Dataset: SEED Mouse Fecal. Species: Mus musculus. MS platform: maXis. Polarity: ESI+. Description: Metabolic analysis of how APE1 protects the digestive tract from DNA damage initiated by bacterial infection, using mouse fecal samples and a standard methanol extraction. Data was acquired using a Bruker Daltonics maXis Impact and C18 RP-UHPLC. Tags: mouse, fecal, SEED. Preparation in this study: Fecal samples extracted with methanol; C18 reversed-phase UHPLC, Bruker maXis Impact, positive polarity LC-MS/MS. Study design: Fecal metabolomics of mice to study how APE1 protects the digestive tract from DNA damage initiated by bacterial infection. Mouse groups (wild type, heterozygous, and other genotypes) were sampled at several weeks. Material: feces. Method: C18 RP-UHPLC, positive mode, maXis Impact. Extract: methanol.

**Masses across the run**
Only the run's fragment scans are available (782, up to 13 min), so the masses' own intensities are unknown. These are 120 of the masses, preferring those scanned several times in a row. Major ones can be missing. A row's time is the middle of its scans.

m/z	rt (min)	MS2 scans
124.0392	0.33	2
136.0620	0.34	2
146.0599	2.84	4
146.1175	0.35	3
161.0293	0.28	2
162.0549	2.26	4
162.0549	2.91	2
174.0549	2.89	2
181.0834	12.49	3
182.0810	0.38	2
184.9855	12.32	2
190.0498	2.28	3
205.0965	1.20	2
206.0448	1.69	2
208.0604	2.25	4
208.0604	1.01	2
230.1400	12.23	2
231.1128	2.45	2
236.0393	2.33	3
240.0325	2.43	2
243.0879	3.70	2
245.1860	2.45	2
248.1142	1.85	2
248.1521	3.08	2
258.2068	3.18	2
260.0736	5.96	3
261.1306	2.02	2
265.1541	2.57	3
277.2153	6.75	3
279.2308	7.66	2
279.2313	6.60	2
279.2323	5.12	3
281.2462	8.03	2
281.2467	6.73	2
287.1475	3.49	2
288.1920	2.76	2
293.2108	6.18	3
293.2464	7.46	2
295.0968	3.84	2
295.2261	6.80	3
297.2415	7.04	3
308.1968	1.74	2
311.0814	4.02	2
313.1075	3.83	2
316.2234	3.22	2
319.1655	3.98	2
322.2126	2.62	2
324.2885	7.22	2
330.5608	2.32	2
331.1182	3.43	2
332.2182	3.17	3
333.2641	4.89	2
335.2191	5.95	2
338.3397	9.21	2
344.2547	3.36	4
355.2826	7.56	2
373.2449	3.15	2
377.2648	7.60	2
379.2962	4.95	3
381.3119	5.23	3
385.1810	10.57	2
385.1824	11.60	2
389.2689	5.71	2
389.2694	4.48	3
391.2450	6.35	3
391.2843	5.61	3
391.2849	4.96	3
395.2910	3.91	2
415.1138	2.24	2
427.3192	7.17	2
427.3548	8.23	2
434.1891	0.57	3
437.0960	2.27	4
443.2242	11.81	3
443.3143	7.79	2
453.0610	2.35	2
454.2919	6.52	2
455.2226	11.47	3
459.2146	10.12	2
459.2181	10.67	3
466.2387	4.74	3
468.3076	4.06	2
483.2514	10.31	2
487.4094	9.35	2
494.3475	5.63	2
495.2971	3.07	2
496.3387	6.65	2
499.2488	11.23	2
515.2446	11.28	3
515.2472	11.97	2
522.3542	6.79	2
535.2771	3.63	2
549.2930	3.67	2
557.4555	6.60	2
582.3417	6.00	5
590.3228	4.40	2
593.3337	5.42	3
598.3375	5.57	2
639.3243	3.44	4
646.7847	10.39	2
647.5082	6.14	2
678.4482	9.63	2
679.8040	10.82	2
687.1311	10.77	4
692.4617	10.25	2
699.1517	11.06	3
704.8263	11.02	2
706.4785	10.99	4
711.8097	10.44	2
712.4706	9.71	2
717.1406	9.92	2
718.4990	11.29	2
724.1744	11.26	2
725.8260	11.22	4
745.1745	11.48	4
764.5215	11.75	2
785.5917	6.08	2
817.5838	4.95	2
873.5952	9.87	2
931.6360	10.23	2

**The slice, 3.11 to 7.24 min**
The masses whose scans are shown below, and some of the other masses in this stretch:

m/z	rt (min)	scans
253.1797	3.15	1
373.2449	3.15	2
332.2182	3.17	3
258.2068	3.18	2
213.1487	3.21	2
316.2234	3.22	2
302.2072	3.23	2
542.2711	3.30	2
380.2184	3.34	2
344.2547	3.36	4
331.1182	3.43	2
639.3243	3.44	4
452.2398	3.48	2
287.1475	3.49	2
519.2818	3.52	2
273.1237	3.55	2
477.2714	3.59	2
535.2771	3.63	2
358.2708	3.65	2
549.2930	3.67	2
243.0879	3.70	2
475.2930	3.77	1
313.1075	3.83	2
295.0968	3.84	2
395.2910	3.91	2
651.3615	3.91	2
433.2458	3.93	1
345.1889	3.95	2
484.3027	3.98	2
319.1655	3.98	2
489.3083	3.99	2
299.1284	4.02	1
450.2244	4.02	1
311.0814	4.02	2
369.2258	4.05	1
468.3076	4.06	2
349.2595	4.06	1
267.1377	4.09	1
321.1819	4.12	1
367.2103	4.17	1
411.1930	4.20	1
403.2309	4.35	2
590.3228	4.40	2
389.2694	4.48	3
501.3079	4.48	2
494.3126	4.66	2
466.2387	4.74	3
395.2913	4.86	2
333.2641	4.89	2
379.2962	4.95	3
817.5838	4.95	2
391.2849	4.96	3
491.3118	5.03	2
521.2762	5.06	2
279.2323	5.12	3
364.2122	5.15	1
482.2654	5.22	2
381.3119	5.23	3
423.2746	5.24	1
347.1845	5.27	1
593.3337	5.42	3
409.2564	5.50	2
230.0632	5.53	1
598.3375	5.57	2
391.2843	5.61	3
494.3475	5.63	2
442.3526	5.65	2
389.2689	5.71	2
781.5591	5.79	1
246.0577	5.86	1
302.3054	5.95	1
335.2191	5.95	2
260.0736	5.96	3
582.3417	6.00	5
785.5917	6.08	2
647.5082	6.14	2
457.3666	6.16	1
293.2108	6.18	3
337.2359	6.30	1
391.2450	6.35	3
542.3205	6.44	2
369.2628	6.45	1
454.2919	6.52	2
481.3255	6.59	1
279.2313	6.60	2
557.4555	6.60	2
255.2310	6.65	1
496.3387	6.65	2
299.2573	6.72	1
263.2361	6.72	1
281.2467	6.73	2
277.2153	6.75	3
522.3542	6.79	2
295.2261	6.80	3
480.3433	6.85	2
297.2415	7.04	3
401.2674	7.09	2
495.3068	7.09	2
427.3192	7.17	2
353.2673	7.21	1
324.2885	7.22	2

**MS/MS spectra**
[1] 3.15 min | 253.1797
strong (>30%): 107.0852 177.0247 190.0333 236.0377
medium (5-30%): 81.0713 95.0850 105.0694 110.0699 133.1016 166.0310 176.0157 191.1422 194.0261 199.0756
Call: Tentative composition C15H25O3+. Much of the strong signal is not assigned to this ion.

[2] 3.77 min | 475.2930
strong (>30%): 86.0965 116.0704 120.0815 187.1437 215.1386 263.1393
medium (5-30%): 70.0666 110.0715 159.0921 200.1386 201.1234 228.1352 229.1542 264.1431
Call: Ion C25H39N4O5+, likely [M+H]+ of C25H38N4O5; structure open. Confidence 0.81. Likely class: Polypeptides.
Annotated peaks:
70.0666 C4H8N+
86.0965 C5H12N+
110.0715 C5H8N3+
116.0704 C5H10NO2+
120.0815 C8H10N+
159.0921 C10H11N2+
187.1437 C9H19N2O2+
200.1386 C9H18N3O2+
201.1234 C9H17N2O3+
215.1386 C10H19N2O3+
228.1352 C10H18N3O3+
229.1542 C11H21N2O3+
263.1393 C14H19N2O3+

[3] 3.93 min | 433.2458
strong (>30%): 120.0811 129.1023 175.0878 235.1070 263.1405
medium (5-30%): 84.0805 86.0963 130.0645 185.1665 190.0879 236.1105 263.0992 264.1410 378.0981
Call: Tentative composition C22H38KN2O4+. Another ion of the same compound would help confirm this. Confidence 0.61.
Annotated peaks:
84.0805 C5H10N+
86.0963 C5H12N+
120.0811 C8H10N+
129.1023 C6H13N2O+
130.0645 C9H8N+
190.0879 C11H12NO2+

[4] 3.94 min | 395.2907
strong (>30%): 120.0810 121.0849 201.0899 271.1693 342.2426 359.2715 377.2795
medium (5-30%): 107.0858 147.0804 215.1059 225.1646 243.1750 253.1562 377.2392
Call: Tentative composition C22H39N2O4+. This scan alone may not settle the call. Confidence 0.79.
Annotated peaks:
107.0858 C8H11+
120.0810 C8H10N+
147.0804 C10H11O+
201.0899 C13H13O2+
215.1059 C14H15O2+
253.1562 C13H21N2O3+ (loss of C9H18O)
342.2426 C22H32NO2+ (loss of 2 H2O + NH3)
359.2715 C22H35N2O2+ (loss of 2 H2O)
377.2795 C22H37N2O3+ (loss of H2O)

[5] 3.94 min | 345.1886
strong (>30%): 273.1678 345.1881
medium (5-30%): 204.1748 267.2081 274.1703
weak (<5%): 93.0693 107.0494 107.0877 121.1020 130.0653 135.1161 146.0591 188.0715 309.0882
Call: Tentatively CCCCOCCOCCOCCOCCOCCC(=O)O or a related isomer (C15H30O7, [M+Na]+). This scan alone may not settle the call. Confidence 0.50.
Ranked candidates for C15H30O7 [M+Na]+:
0.33 CCCCOCCOCCOCCOCCOCCC(=O)O
0.67 something else
Annotated peaks:
121.1020 C9H13+
345.1881 C15H30NaO7+ precursor

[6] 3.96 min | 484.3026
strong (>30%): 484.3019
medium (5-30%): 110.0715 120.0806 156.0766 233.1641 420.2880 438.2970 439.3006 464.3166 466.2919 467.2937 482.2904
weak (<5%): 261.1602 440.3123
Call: Losses from the precursor: H2O to 466.2919, CO2 to 440.3123, CH2O2 to 438.2970, CH2O2 + H2O to 420.2880. Candidate ion formulas, none certain: C24H42N3O7+ 0.40.

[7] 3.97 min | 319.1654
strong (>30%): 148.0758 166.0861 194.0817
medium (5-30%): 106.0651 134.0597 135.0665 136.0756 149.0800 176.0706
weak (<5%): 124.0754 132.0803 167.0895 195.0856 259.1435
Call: Ion C17H23N2O4+, likely [M+H]+ of C17H22N2O4; structure open. Confidence 0.87.
Annotated peaks:
106.0651 C7H8N+
124.0754 C7H10NO+ (loss of C10H13NO3)
134.0597 C8H8NO+ (loss of C9H15NO3)
135.0665 C5H11O4+ (loss of C12H12N2)
136.0756 C8H10NO+ (loss of C9H13NO3)
148.0758 C9H10NO+ (loss of C8H13NO3)
166.0861 C9H12NO2+ (loss of C8H11NO2)
176.0706 C10H10NO2+ (loss of C7H13NO2)
194.0817 C10H12NO3+ (loss of C7H11NO)
259.1435 C15H19N2O2+ (loss of C2H4O2)

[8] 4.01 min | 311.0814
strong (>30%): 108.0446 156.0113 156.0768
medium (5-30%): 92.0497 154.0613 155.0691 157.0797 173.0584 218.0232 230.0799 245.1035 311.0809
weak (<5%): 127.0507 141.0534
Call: Likely Sulfadimethoxine, COc1cc(NS(=O)(=O)c2ccc(N)cc2)nc(OC)n1 (C12H14N4O4S, [M+H]+). Confidence 0.79. Likely class: Benzene and substituted derivatives.
Ranked candidates for C12H14N4O4S [M+H]+:
0.79 Sulfadimethoxine, COc1cc(NS(=O)(=O)c2ccc(N)cc2)nc(OC)n1
0.09 sulphamoprine, COc1cc(OC)nc(NS(=O)(=O)c2ccc(N)cc2)n1
0.05 Sulfadoxine, COc1ncnc(NS(=O)(=O)c2ccc(N)cc2)c1OC
0.07 something else
Annotated peaks:
92.0497 C6H6N+ from *c1ccc(N)cc1
108.0446 C6H6NO+
154.0613 C6H8N3O2+ from *Nc1cc(OC)nc(OC)n1
155.0691 C8H11O3+ (loss of C4H4N4OS)
156.0113 C6H6NO2S+ from *S(=O)(=O)c1ccc(N)cc1
156.0768 C6H10N3O2+ from *Nc1cc(OC)nc(OC)n1
218.0232 C6H8N3O4S+ from *S(=O)(=O)Nc1cc(OC)nc(OC)n1
245.1035 C12H13N4O2+ (loss of H2O2S)
311.0809 C12H15N4O4S+ precursor

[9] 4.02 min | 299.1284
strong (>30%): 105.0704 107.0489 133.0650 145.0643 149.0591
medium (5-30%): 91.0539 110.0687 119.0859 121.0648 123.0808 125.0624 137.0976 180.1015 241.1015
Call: [M+H]+ of C18H18O4; probably Enterolactone, O=C1OCC(Cc2cccc(O)c2)C1Cc1cccc(O)c1 or a near isomer. Confidence 0.76.
Ranked candidates for C18H18O4 [M+H]+:
0.10 Enterolactone, O=C1OCC(Cc2cccc(O)c2)C1Cc1cccc(O)c1
0.90 something else
Annotated peaks:
91.0539 C7H7+
105.0704 C8H9+ (loss of C10H10O4)
107.0489 C7H7O+ (loss of C11H12O3)
119.0859 C9H11+ (loss of C9H8O4)
121.0648 C8H9O+ (loss of C10H10O3)
123.0808 C8H11O+ (loss of C10H8O3)
133.0650 C9H9O+ (loss of C9H10O3)
145.0643 C10H9O+ (loss of C8H10O3)
149.0591 C9H9O2+ (loss of C9H10O2)

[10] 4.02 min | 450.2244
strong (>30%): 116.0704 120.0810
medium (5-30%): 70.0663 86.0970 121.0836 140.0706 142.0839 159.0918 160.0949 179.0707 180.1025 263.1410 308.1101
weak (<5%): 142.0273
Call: Ion C22H32N3O7+, likely [M+H]+ of C22H31N3O7; structure open. This scan alone may not settle the call. Confidence 0.87.
Annotated peaks:
70.0663 C4H8N+
86.0970 C5H12N+
116.0704 C5H10NO2+
120.0810 C8H10N+
140.0706 C7H10NO2+
159.0918 C10H11N2+
179.0707 C10H11O3+
180.1025 C10H14NO2+
308.1101 C15H18NO6+ (loss of C7H14N2O)

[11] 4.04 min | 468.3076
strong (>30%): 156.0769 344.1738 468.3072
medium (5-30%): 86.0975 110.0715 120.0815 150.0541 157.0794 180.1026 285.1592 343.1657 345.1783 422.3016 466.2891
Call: Tentative composition C24H42N3O6+. This scan alone may not settle the call. Much of the strong signal is not assigned to this ion.

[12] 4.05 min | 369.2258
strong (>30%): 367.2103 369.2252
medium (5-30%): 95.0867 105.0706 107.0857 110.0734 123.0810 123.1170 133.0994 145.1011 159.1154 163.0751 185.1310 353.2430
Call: Low-mass fragments fit 145.1011 C11H13+, 123.1170 C9H15+, 107.0857 C8H11+, 105.0706 C8H9+, 95.0867 C7H11+.

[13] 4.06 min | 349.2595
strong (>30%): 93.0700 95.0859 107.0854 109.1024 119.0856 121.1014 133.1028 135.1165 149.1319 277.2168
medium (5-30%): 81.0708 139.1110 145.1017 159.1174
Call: Ion C18H37O6+, likely [M+H]+ of C18H36O6; structure open. Confidence 0.89.
Annotated peaks:
81.0708 C6H9+
93.0700 C7H9+
95.0859 C7H11+
107.0854 C8H11+
109.1024 C8H13+
119.0856 C9H11+
121.1014 C9H13+
135.1165 C10H15+
139.1110 C9H15O+
145.1017 C11H13+
149.1319 C11H17+
159.1174 C12H15+
277.2168 C18H29O2+

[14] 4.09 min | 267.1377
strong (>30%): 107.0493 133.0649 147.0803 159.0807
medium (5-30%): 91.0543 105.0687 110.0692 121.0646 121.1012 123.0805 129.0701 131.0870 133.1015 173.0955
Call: Ion C18H19O2+, likely [M+H]+ of C18H18O2; structure open. Confidence 0.74.
Ranked candidates for C18H18O2 [M+H]+:
0.07 4b,5,6,10b,11,12-hexahydrochrysene-2,8-diol, Oc1ccc2c(c1)CCC1c3ccc(O)cc3CCC21
0.05 Oc1ccc2c(c1)CCC1(C2)Cc2ccc(O)cc2C1
0.04 Oc1ccc2c(c1)CC1(CC2)Cc2ccc(O)cc2C1
0.84 something else
Annotated peaks:
91.0543 C7H7+ (loss of C11H12O2)
105.0687 C8H9+ (loss of C10H10O2)
107.0493 C7H7O+ (loss of C11H12O)
121.0646 C8H9O+ (loss of C10H10O)
121.1012 C9H13+ (loss of C9H6O2)
123.0805 C8H11O+ (loss of C10H8O)
129.0701 C10H9+ (loss of C8H10O2)
133.0649 C9H9O+ (loss of C9H10O)
133.1015 C10H13+ (loss of C8H6O2)
147.0803 C10H11O+ (loss of C8H8O)
159.0807 C11H11O+ (loss of C7H8O)
173.0955 C12H13O+ (loss of C6H6O)

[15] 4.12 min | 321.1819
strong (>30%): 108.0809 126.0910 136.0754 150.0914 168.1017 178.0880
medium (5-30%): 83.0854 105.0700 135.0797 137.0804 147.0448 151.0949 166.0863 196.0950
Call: Ion C17H25N2O4+, likely [M+H]+ of C17H24N2O4; structure open. Confidence 0.86.
Annotated peaks:
83.0854 C6H11+
105.0700 C8H9+
108.0809 C7H10N+
126.0910 C7H12NO+ (loss of C10H13NO3)
135.0797 C9H11O+ (loss of C8H14N2O3)
136.0754 C8H10NO+ (loss of C9H15NO3)
147.0448 C9H7O2+ (loss of C8H18N2O2)
150.0914 C9H12NO+ (loss of C8H13NO3)
166.0863 C9H12NO2+ (loss of C8H13NO2)
168.1017 C9H14NO2+ (loss of C8H11NO2)
196.0950 C10H14NO3+ (loss of C7H11NO)

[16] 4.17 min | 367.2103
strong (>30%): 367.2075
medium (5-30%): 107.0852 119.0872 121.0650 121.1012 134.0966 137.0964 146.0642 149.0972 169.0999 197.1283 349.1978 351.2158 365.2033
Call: Losses from the precursor: H2O to 349.1978. Low-mass fragments fit 134.0966 C9H12N+, 121.1012 C9H13+.

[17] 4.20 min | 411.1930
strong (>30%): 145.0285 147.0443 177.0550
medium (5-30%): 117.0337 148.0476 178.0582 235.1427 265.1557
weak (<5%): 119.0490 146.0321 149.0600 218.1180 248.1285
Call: Likely COc1cc(C=CC(=O)NCCCCNC(=O)C=Cc2ccc(O)cc2)ccc1O (C23H26N2O5, [M+H]+). Confidence 0.72. Likely class: Cinnamic acids and derivatives.
Ranked candidates for C23H26N2O5 [M+H]+:
0.72 COc1cc(C=CC(=O)NCCCCNC(=O)C=Cc2ccc(O)cc2)ccc1O
0.04 Coumaroyl feruloylputrescine, COc1cc(C=CC(=O)N(CCCCN)C(=O)C=Cc2ccc(O)cc2)ccc1O
0.24 something else
Annotated peaks:
117.0337 C8H5O+
119.0490 C8H7O+ from *C=Cc1ccc(O)cc1
145.0285 C9H5O2+
147.0443 C9H7O2+ coumaroyl acylium
149.0600 C9H9O2+
177.0550 C10H9O3+ feruloyl acylium
235.1427 C13H19N2O2+ from *NCCCCNC(=O)C=Cc1ccc(O)cc1

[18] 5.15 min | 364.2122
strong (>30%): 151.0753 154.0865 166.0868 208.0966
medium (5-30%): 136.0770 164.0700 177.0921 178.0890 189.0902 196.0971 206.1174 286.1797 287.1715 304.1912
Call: Ion C20H30NO5+, likely [M+H]+ of C20H29NO5; structure open. Confidence 0.85.
Annotated peaks:
136.0770 C8H10NO+
151.0753 C9H11O2+
154.0865 C8H12NO2+
164.0700 C9H10NO2+
166.0868 C9H12NO2+ (loss of C11H18O3)
177.0921 C11H13O2+ (loss of C9H17NO3)
189.0902 C12H13O2+ (loss of C8H17NO3)
196.0971 C10H14NO3+ (loss of C10H16O2)
206.1174 C12H16NO2+ (loss of C8H14O3)
208.0966 C11H14NO3+ (loss of C9H16O2)
286.1797 C18H24NO2+ (loss of C2H6O3)
304.1912 C18H26NO3+ (loss of C2H4O2)

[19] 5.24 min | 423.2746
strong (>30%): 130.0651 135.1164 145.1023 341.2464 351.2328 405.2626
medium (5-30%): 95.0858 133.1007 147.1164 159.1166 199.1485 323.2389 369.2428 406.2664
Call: Ion C24H39O6+, likely [M+H]+ of C24H38O6; structure open. Confidence 0.92.
Annotated peaks:
95.0858 C7H11+
133.1007 C10H13+
135.1164 C10H15+
145.1023 C11H13+
147.1164 C11H15+
159.1166 C12H15+
199.1485 C15H19+
323.2389 C23H31O+
341.2464 C23H33O2+
351.2328 C24H31O2+
369.2428 C24H33O3+ (loss of 3 H2O)
405.2626 C24H37O5+ (loss of H2O)

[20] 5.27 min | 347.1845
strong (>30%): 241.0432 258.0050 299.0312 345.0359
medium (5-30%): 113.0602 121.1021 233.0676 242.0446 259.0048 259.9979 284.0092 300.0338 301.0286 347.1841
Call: The ion is C20H27O5+. This scan alone may not settle the call. Much of the strong signal is not assigned to this ion.

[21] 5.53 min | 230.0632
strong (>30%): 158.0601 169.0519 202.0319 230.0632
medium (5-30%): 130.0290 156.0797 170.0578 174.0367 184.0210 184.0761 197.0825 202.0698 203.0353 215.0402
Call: Tentative composition C13H12NOS+. The call may need more than this one scan. Confidence 0.73.
Annotated peaks:
156.0797 C11H10N+ (loss of C2H2OS)
158.0601 C10H8NO+ (loss of C3H4S)
174.0367 C10H8NS+ (loss of C3H4O)
184.0210 C11H6NS+ (loss of C2H6O)
184.0761 C12H10NO+ (loss of CH2S)
202.0319 C11H8NOS+ (loss of C2H4)
202.0698 C12H12NS+ (loss of CO)
230.0632 C13H12NOS+ precursor

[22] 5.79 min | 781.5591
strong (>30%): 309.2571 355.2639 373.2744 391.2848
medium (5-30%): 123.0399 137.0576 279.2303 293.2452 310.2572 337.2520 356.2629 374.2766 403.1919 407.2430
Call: The ion is C48H77O8+. Confidence 1.00. Likely class: Steroids and steroid derivatives.
Annotated peaks:
279.2303 C18H31O2+
293.2452 C19H33O2+
309.2571 C23H33+
337.2520 C24H33O+
355.2639 C24H35O2+
373.2744 C24H37O3+
391.2848 C24H39O4+
403.1919 C26H27O4+
407.2430 C23H35O6+

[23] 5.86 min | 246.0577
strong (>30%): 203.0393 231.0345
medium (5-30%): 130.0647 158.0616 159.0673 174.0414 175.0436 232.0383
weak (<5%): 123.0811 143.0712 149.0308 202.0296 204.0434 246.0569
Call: Reads as metal adduct ion. Confidence 0.53.

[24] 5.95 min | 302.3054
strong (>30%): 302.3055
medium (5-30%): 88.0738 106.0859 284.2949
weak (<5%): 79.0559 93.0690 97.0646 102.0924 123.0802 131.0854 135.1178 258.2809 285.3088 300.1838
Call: The ion is C18H40NO2+. Confidence 0.97.
Annotated peaks:
93.0690 C7H9+
97.0646 C6H9O+
135.1178 C10H15+
258.2809 C16H36NO+ (loss of C2H4O)
284.2949 C18H38NO+ (loss of H2O)
302.3055 C18H40NO2+ precursor

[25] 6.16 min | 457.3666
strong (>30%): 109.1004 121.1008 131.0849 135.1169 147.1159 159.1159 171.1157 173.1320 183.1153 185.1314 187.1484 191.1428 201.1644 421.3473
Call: The ion is C30H49O3+. Confidence 1.00.
Annotated peaks:
109.1004 C8H13+
121.1008 C9H13+
131.0849 C10H11+
135.1169 C10H15+
147.1159 C11H15+
159.1159 C12H15+
171.1157 C13H15+
173.1320 C13H17+
183.1153 C14H15+
185.1314 C14H17+
187.1484 C14H19+
191.1428 C13H19O+
201.1644 C15H21+
421.3473 C30H45O+ (loss of 2 H2O)

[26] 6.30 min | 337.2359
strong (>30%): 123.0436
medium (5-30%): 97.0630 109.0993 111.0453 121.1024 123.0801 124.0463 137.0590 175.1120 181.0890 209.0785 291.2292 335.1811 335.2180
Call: Ion C20H33O4+, likely [M+H]+ of C20H32O4; structure open. Confidence 0.94.
Annotated peaks:
97.0630 C6H9O+
111.0453 C6H7O2+
121.1024 C9H13+
123.0436 C7H7O2+
123.0801 C8H11O+
137.0590 C8H9O2+
175.1120 C12H15O+ (loss of C8H18O3)
209.0785 C11H13O4+ (loss of C9H20)
291.2292 C19H31O2+ (loss of CH2O2)

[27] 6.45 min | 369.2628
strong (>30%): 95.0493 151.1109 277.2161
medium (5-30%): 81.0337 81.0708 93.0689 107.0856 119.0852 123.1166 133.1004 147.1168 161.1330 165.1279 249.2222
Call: Probably MG 18:3;O, C21H36O5, as [M+H]+. Confidence 0.72.
Annotated peaks:
81.0337 C5H5O+
81.0708 C6H9+
93.0689 C7H9+
95.0493 C6H7O+
107.0856 C8H11+
119.0852 C9H11+
123.1166 C9H15+
133.1004 C10H13+
147.1168 C11H15+
151.1109 C10H15O+
161.1330 C12H17+
165.1279 C11H17O+
249.2222 C17H29O+ (loss of C4H8O4)
277.2161 C18H29O2+ (loss of C3H8O3)

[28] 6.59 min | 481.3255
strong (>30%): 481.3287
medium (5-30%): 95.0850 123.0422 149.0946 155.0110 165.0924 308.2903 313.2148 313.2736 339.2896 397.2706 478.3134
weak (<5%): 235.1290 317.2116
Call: Candidate ion formulas, none certain: C26H45N2O6+ 0.28.

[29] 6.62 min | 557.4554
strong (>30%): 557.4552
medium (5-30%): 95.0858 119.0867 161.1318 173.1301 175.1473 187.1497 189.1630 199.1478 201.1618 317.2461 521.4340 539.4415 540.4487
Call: Precursor ion composition C36H61O4+; no structure assigned.
Annotated peaks:
95.0858 C7H11+
119.0867 C9H11+
161.1318 C12H17+
175.1473 C13H19+
187.1497 C14H19+
189.1630 C14H21+
199.1478 C15H19+
201.1618 C15H21+
317.2461 C21H33O2+
521.4340 C36H57O2+ (loss of 2 H2O)
539.4415 C36H59O3+ (loss of H2O)
557.4552 C36H61O4+ precursor

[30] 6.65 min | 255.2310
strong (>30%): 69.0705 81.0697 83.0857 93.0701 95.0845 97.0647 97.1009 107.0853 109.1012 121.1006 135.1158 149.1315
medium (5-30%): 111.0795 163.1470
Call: The ion is C16H31O2+. Confidence 1.00. Likely class: Fatty Acyls.
Annotated peaks:
69.0705 C5H9+ (loss of C11H22O2)
81.0697 C6H9+ (loss of C10H22O2)
83.0857 C6H11+ (loss of C10H20O2)
93.0701 C7H9+
95.0845 C7H11+ (loss of C9H20O2)
97.0647 C6H9O+ (loss of C10H22O)
97.1009 C7H13+ (loss of C9H18O2)
107.0853 C8H11+
109.1012 C8H13+ (loss of C8H18O2)
111.0795 C7H11O+ (loss of C9H20O)
121.1006 C9H13+
135.1158 C10H15+

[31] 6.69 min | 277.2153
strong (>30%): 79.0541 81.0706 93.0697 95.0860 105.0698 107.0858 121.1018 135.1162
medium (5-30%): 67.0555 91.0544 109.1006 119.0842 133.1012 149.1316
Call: The ion is C18H29O2+. Confidence 1.00. Likely class: Fatty Acyls.
Annotated peaks:
67.0555 C5H7+
79.0541 C6H7+ (loss of C12H22O2)
81.0706 C6H9+ (loss of C12H20O2)
91.0544 C7H7+ (loss of C11H22O2)
93.0697 C7H9+ (loss of C11H20O2)
95.0860 C7H11+ (loss of C11H18O2)
105.0698 C8H9+ (loss of C10H20O2)
107.0858 C8H11+ (loss of C10H18O2)
109.1006 C8H13+ (loss of C10H16O2)
119.0842 C9H11+ (loss of C9H18O2)
121.1018 C9H13+ (loss of C9H16O2)
133.1012 C10H13+ (loss of C8H16O2)
135.1162 C10H15+ (loss of C8H14O2)
149.1316 C11H17+ (loss of C7H12O2)

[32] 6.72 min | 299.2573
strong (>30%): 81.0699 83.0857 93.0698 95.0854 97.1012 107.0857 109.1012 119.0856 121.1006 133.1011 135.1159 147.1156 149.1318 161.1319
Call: Tentatively the lipid FA 18:1;O (C18H34O3, [M+H]+). Confidence 0.51.
Annotated peaks:
81.0699 C6H9+
83.0857 C6H11+
93.0698 C7H9+
95.0854 C7H11+
97.1012 C7H13+
107.0857 C8H11+
109.1012 C8H13+ (loss of C10H22O3)
119.0856 C9H11+
121.1006 C9H13+
133.1011 C10H13+
135.1159 C10H15+
147.1156 C11H15+
149.1318 C11H17+
161.1319 C12H17+

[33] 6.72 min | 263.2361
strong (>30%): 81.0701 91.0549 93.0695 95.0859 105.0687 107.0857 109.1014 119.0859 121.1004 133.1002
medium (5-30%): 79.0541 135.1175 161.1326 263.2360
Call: Comes out with scan 32, and together they fit one molecule, C18H34O3, as [M+H]+ there and [M+H-2H2O]+ here. That would make the ion C18H31O+.
Annotated peaks:
79.0541 C6H7+ (loss of C12H24O)
81.0701 C6H9+ (loss of C12H22O)
91.0549 C7H7+ (loss of C11H24O)
93.0695 C7H9+ (loss of C11H22O)
95.0859 C7H11+ (loss of C11H20O)
105.0687 C8H9+ (loss of C10H22O)
107.0857 C8H11+ (loss of C10H20O)
109.1014 C8H13+ (loss of C10H18O)
119.0859 C9H11+ (loss of C9H20O)
121.1004 C9H13+ (loss of C9H18O)
133.1002 C10H13+ (loss of C8H18O)
135.1175 C10H15+ (loss of C8H16O)
161.1326 C12H17+ (loss of C6H14O)
263.2360 C18H31O+ precursor

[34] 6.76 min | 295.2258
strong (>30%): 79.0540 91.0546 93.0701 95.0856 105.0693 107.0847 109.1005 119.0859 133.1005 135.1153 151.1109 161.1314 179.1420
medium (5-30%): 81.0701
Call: The ion is C18H31O3+. Confidence 1.00.
Annotated peaks:
79.0540 C6H7+
81.0701 C6H9+
91.0546 C7H7+
93.0701 C7H9+
95.0856 C7H11+
105.0693 C8H9+ (loss of C10H22O3)
107.0847 C8H11+ (loss of C10H20O3)
109.1005 C8H13+ (loss of C10H18O3)
119.0859 C9H11+ (loss of C9H20O3)
133.1005 C10H13+ (loss of C8H18O3)
135.1153 C10H15+ (loss of C8H16O3)
151.1109 C10H15O+ (loss of C8H16O2)
161.1314 C12H17+ (loss of C6H14O3)
179.1420 C12H19O+ (loss of C6H12O2)

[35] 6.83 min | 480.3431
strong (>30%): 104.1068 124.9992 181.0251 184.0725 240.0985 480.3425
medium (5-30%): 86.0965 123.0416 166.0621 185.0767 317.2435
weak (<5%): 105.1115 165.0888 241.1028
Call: Ion C24H51NO6P+, likely [M+H]+ of C24H50NO6P; structure open. Confidence 0.98. Likely class: Glycerophospholipids.
Annotated peaks:
86.0965 C5H12N+
104.1068 C5H14NO+
124.9992 C2H6O4P+
166.0621 C5H13NO3P+
181.0251 C5H10O5P+
184.0725 C5H15NO4P+
240.0985 C8H19NO5P+
480.3425 C24H51NO6P+ precursor

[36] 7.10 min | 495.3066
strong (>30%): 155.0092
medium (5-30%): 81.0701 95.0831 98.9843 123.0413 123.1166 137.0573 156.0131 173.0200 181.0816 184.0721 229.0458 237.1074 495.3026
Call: Tentatively the lipid LPG O-18:2 (C24H47O8P, [M+H]+). Confidence 0.56.
Annotated peaks:
81.0701 C6H9+
98.9843 H4O4P+
123.1166 C9H15+
155.0092 C3H8O5P+
173.0200 C3H10O6P+
229.0458 C6H14O7P+

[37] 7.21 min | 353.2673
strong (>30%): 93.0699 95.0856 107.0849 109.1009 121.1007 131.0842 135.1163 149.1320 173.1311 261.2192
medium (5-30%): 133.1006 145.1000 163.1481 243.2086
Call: Probably MG 18:3, C21H36O4, as [M+H]+. Confidence 0.81.
Annotated peaks:
93.0699 C7H9+
95.0856 C7H11+
107.0849 C8H11+
109.1009 C8H13+
121.1007 C9H13+
131.0842 C10H11+
133.1006 C10H13+
135.1163 C10H15+
145.1000 C11H13+
149.1320 C11H17+
163.1481 C12H19+ (loss of C9H18O4)
173.1311 C13H17+
243.2086 C18H27+
261.2192 C18H29O+ (loss of C3H8O3)

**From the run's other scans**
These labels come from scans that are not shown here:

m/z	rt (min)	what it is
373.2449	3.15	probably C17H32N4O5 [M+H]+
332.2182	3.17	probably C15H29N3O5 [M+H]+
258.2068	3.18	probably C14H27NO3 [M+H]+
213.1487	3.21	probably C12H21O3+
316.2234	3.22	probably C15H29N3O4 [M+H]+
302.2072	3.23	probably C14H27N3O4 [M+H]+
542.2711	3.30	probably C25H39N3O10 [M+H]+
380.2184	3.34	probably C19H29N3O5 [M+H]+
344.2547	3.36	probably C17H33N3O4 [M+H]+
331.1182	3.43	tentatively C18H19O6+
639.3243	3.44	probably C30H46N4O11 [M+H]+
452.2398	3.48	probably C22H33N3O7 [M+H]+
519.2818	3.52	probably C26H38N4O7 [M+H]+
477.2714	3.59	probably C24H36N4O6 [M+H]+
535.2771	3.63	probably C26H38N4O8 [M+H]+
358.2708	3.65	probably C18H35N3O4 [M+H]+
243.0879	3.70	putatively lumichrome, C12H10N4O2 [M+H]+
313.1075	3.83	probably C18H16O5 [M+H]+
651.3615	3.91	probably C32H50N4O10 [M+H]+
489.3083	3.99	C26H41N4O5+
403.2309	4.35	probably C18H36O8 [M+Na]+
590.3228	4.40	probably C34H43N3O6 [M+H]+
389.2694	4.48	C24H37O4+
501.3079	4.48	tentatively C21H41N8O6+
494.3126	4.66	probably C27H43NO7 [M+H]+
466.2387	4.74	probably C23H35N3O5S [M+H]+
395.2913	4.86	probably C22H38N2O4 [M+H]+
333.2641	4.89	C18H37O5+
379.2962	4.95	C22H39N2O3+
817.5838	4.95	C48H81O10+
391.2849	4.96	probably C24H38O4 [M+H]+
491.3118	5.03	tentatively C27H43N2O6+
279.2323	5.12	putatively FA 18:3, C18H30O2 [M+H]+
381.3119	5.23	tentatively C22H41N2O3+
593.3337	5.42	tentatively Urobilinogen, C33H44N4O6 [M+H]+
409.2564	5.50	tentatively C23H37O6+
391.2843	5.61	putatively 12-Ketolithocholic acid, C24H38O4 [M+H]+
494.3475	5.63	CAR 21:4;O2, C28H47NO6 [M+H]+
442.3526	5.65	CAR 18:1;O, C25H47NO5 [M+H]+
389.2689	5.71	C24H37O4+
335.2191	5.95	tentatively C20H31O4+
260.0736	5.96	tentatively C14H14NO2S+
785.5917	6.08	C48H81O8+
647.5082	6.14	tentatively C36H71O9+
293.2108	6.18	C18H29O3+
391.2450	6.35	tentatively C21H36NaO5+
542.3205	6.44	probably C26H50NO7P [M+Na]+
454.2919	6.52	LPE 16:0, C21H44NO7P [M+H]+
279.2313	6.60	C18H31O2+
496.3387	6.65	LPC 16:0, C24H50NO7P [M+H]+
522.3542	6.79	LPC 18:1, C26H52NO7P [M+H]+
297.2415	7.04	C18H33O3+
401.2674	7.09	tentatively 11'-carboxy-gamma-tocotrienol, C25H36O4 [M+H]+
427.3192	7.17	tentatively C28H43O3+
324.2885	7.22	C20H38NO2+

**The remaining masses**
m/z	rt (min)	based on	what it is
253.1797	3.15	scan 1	tentatively C15H25O3+ (the spectrum may be mixed)
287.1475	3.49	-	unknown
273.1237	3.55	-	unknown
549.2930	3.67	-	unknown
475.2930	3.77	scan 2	probably C25H38N4O5 [M+H]+
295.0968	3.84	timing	probably [M+H-H2O]+ of the molecule that gives 313.1075 (C18H16O5)
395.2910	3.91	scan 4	tentatively C22H39N2O4+
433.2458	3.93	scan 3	tentatively C22H38KN2O4+
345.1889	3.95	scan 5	tentatively CCCCOCCOCCOCCOCCOCCC(=O)O or an isomer, C15H30O7 [M+Na]+, usually a lab contaminant
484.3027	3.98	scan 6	unknown
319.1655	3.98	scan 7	probably C17H22N2O4 [M+H]+
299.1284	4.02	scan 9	likely Enterolactone or an isomer, C18H18O4 [M+H]+
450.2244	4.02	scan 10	probably C22H31N3O7 [M+H]+
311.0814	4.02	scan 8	likely Sulfadimethoxine, C12H14N4O4S [M+H]+, often an added standard
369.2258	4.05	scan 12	unknown
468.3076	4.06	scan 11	tentatively C24H42N3O6+ (the spectrum may be mixed)
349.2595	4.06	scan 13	probably C18H36O6 [M+H]+
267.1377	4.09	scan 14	probably C18H18O2 [M+H]+
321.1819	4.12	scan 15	probably C17H24N2O4 [M+H]+
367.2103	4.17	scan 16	unknown
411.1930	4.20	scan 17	likely COc1cc(C=CC(=O)NCCCCNC(=O)C=Cc2ccc(O)cc2)ccc1O, C23H26N2O5 [M+H]+
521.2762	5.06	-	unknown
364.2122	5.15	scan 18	probably C20H29NO5 [M+H]+
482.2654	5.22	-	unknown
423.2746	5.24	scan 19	probably C24H38O6 [M+H]+
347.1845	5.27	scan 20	probably C20H27O5+ (the spectrum may be mixed)
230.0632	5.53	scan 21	tentatively C13H12NOS+
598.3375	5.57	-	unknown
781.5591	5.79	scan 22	C48H77O8+
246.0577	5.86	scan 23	probably a metal adduct ion
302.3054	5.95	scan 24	C18H40NO2+
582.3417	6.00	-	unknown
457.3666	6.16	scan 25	C30H49O3+
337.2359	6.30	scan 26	probably C20H32O4 [M+H]+
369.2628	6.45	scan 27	likely MG 18:3;O, C21H36O5 [M+H]+
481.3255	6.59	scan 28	unknown
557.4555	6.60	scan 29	C36H61O4+
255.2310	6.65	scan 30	C16H31O2+
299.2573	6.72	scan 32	tentatively FA 18:1;O, C18H34O3 [M+H]+
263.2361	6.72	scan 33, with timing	probably [M+H-2H2O]+ of the molecule that gives 299.2573 (tentatively FA 18:1;O)
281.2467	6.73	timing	probably [M+H-H2O]+ of the molecule that gives 299.2573 (tentatively FA 18:1;O)
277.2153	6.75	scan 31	C18H29O2+
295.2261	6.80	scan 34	C18H31O3+
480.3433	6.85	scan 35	probably C24H50NO6P [M+H]+
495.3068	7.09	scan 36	tentatively LPG O-18:2, C24H47O8P [M+H]+
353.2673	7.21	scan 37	likely MG 18:3, C21H36O4 [M+H]+

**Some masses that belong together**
- At 3.83 min, 2 masses probably come from one molecule, C18H16O5: 313.1075 [M+H]+ and 295.0968 [M+H-H2O]+.
- At 6.72 min, 3 masses probably come from one molecule, tentatively FA 18:1;O (C18H34O3): 299.2573 [M+H]+, 281.2467 [M+H-H2O]+ and 263.2361 [M+H-2H2O]+.